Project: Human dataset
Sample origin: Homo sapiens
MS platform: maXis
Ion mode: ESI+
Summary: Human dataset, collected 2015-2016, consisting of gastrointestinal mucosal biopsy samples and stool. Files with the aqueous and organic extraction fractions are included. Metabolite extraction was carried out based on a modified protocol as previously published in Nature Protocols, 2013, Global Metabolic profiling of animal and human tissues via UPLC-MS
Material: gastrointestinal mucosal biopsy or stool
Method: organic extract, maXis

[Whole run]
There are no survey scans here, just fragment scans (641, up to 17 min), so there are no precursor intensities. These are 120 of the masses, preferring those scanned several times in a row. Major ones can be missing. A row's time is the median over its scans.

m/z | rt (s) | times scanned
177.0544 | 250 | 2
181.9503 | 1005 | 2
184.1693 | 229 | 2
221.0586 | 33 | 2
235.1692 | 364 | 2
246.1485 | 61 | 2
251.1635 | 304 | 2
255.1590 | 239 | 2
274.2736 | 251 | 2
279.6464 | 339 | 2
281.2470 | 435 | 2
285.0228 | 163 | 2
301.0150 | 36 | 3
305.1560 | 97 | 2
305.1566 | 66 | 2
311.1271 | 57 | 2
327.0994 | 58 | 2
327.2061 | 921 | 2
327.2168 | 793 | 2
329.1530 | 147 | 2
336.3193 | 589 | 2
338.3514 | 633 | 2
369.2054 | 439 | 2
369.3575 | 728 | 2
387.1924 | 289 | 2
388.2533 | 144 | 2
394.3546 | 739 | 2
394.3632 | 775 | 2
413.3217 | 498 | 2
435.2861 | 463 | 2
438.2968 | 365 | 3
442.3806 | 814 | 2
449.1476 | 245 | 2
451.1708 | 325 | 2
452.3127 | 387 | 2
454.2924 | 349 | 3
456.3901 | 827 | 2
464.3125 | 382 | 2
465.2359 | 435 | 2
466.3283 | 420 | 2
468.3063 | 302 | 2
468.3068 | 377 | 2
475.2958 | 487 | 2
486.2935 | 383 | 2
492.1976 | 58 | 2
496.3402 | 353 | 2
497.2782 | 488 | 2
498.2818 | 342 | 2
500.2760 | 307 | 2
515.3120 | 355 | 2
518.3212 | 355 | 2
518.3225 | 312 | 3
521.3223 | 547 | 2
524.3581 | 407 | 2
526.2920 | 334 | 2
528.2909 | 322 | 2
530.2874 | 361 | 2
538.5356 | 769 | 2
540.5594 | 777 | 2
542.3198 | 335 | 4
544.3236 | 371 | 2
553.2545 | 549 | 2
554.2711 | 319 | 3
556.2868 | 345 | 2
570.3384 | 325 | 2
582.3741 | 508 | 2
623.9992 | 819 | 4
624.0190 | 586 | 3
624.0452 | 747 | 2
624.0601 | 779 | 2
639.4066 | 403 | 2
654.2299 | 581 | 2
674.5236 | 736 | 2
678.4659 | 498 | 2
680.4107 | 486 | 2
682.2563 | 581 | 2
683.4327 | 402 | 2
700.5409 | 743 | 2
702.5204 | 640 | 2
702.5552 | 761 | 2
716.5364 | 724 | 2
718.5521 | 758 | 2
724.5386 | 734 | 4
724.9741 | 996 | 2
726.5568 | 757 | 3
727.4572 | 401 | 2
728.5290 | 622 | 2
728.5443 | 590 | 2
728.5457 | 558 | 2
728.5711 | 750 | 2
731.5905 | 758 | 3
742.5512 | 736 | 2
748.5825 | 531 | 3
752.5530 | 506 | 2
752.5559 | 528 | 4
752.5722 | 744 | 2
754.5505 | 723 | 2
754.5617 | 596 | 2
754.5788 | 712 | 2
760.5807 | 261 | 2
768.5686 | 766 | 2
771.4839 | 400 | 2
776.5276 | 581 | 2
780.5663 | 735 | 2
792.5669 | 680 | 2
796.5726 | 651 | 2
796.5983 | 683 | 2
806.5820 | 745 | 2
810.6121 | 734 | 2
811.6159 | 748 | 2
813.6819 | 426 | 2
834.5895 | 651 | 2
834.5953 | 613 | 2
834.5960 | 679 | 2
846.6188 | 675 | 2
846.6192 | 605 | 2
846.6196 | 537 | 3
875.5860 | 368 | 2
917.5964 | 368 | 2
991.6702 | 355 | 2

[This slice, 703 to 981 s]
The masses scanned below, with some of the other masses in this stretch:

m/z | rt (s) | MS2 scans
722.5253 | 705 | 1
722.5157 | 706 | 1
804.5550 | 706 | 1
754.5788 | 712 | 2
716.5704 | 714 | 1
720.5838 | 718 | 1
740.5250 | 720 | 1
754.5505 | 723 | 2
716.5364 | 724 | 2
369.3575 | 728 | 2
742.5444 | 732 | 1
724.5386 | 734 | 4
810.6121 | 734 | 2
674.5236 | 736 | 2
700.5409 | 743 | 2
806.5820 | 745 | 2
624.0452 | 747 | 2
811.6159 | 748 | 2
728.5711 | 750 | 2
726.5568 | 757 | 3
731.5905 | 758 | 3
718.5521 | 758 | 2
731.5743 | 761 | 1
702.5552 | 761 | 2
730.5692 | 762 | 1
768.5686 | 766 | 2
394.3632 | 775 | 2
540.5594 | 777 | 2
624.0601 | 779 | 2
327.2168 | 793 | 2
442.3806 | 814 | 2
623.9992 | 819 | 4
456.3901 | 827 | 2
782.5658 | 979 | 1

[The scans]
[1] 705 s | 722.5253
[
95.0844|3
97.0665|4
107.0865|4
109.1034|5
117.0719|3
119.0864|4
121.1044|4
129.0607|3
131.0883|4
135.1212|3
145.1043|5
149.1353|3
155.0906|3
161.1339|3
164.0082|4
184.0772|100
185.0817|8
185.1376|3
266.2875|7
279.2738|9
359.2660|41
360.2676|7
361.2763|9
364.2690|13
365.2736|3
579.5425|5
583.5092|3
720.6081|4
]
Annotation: Best ion formula, uncertain: C38H77NO9P+. A better scan would help confirm this.

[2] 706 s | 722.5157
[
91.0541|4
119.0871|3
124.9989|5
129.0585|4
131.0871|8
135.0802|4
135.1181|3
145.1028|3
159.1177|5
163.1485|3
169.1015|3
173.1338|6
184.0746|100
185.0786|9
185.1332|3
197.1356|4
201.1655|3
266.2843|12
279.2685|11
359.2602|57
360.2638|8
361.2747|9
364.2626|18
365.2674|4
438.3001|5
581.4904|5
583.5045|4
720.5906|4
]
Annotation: Ion formula C41H73NO7P+; adduct and structure open. Class: Glycerophospholipids.
Fragment ions:
583.5045 = C39H67O3+
581.4904 = C39H65O3+
438.3001 = C21H45NO6P+
361.2747 = C23H37O3+
279.2685 = C19H35O+
266.2843 = C18H36N+
159.1177 = C12H15+
124.9989 = C2H6O4P+

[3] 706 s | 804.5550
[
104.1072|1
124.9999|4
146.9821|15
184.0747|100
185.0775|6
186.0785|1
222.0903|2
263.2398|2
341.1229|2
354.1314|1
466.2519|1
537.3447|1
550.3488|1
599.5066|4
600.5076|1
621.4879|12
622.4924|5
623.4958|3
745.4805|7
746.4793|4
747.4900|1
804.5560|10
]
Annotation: Lipid PC 38:7 (C46H78NO8P, [M+H]+); chains and positions are not fixed.
Fragment ions:
804.5560 = precursor
745.4805 = C43H70O8P+ (C3H9N lost)

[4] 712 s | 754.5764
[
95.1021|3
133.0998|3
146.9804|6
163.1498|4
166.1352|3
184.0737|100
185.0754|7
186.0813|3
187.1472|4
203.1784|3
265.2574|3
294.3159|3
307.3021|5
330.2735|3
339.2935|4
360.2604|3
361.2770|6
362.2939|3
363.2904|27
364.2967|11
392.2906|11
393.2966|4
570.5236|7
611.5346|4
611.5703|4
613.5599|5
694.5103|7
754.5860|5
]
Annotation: Best ion formula, uncertain: C43H81NO7P+. A better scan would help confirm this.
Fragment ions:
694.5103 = C40H73NO6P+ (C3H8O lost)
570.5236 = C38H68NO2+
363.2904 = C23H39O3+

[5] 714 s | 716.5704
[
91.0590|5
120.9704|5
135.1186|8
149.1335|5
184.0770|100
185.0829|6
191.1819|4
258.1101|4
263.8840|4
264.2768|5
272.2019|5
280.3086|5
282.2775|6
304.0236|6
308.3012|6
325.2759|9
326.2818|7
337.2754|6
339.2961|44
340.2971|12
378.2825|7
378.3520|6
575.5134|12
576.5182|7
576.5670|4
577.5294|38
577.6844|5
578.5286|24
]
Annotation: Tentatively the lipid SM 34:3;O2 (C39H75N2O6P, [M+NH4]+).
Fragment ions:
576.5670 = C38H74NO2+
282.2775 = C18H36NO+
272.2019 = C18H26NO+

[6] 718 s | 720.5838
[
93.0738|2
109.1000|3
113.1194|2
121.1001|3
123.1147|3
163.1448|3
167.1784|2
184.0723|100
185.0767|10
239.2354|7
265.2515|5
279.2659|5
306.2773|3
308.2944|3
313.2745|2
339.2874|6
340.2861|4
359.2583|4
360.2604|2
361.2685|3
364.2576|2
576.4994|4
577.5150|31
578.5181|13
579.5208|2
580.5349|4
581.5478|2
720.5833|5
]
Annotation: Best ion formula, uncertain: C40H83NO7P+. A better scan would help confirm this.
Fragment ions:
720.5833 = precursor
577.5150 = C37H69O4+
359.2583 = C23H35O3+
340.2861 = C20H38NO3+
339.2874 = C21H39O3+
279.2659 = C19H35O+
265.2515 = C18H33O+
239.2354 = C16H31O+

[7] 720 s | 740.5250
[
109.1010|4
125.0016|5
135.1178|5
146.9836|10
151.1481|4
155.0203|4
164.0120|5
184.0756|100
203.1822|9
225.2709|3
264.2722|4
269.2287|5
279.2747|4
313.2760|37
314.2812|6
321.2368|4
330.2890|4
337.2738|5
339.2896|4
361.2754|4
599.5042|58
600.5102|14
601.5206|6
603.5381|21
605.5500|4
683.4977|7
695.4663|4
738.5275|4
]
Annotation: Ion formula C41H75NO8P+; adduct and structure open. Class: Glycerophospholipids.
Fragment ions:
683.4977 = C39H72O7P+ (C2H3NO lost)
605.5500 = C39H73O4+
603.5381 = C39H71O4+
601.5206 = C39H69O4+
599.5042 = C39H67O4+
339.2896 = C21H39O3+
337.2738 = C21H37O3+
151.1481 = C11H19+
146.9836 = C4H4O4P+
135.1178 = C10H15+

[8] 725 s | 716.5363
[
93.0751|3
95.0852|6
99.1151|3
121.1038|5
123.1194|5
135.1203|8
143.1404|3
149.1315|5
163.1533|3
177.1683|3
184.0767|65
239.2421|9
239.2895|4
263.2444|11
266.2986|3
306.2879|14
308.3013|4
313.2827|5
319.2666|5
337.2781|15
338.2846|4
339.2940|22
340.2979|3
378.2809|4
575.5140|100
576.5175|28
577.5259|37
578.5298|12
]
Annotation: Precursor loses C2H8NO4P to 575.5140. Fragments with one fitting formula: 95.0852 C7H11+.

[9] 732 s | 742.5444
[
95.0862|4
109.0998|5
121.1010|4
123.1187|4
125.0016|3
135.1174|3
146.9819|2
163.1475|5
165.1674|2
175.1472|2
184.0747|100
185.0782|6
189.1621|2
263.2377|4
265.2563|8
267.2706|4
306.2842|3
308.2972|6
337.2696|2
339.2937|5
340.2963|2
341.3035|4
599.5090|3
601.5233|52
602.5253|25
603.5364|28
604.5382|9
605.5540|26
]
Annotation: Ion formula C41H77NO8P+; adduct and structure open. Class: Glycerophospholipids.
Fragment ions:
603.5364 = C39H71O4+
263.2377 = C18H31O+
163.1475 = C12H19+
109.0998 = C8H13+
95.0862 = C7H11+

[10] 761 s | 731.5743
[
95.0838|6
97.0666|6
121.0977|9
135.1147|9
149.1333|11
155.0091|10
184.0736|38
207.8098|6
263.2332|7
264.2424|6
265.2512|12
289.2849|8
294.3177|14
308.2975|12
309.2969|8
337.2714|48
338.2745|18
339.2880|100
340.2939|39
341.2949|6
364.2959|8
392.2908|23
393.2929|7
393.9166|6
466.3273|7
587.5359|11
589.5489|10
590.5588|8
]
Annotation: Best ion formula, uncertain: C41H81NO7P+. Class: Glycerophospholipids. What was isolated is the M+1 isotope of that ion.

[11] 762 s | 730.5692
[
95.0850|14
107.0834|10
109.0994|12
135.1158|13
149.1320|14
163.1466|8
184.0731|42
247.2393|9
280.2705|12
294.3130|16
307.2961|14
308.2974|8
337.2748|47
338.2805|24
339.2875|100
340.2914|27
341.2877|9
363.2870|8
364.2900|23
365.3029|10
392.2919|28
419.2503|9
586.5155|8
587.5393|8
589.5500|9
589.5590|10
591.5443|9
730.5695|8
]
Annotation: Ion formula C41H81NO7P+; adduct and structure open. Class: Glycerophospholipids.
Fragment ions:
730.5695 = precursor
591.5443 = C35H76O4P+
589.5500 = C39H73O3+
587.5393 = C39H71O3+
586.5155 = C38H68NO3+
365.3029 = C23H41O3+
363.2870 = C23H39O3+
339.2875 = C21H39O3+
337.2748 = C21H37O3+
307.2961 = C21H39O+
294.3130 = C20H40N+
247.2393 = C18H31+
163.1466 = C12H19+
149.1320 = C11H17+
135.1158 = C10H15+
95.0850 = C7H11+

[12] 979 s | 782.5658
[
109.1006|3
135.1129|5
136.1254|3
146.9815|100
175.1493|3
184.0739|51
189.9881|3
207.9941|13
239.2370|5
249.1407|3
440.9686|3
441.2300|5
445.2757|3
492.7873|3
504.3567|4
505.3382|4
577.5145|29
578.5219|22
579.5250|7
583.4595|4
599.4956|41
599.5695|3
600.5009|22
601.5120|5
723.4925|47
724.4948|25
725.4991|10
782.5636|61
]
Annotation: Likely formula C42H82NO8P ([M+Na]+, ion C42H82NNaO8P+). Class: Glycerophospholipids.
Fragment ions:
782.5636 = precursor
723.4925 = C39H73NaO8P+ (C3H9N lost)
504.3567 = C28H52NNaO3P+
239.2370 = C16H31O+
146.9815 = C2H5NaO4P+

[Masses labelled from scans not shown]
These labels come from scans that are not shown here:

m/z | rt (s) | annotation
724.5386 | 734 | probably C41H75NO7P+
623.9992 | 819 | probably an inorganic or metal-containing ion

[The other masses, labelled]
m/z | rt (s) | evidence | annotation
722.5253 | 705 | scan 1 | tentatively C38H77NO9P+
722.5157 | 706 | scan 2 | C41H73NO7P+
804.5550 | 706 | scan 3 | PC 38:7, C46H78NO8P [M+H]+
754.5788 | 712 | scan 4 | tentatively C43H81NO7P+
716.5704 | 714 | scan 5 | tentatively SM 34:3;O2, C39H75N2O6P [M+NH4]+
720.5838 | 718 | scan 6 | tentatively C40H83NO7P+
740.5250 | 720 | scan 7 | C41H75NO8P+
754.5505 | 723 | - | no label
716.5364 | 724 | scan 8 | no label
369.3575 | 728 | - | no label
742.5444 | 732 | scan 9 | C41H77NO8P+
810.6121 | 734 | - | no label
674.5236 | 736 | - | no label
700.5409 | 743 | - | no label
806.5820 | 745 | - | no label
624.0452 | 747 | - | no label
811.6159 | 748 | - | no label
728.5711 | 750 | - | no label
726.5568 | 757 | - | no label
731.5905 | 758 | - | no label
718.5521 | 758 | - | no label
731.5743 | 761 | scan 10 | perhaps an isotope peak of C41H81NO7P+
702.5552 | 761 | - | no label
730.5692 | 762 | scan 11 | C41H81NO7P+
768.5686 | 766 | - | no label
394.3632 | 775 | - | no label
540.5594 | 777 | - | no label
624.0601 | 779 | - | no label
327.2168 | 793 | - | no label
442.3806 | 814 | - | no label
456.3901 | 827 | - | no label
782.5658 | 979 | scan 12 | probably C42H82NO8P [M+Na]+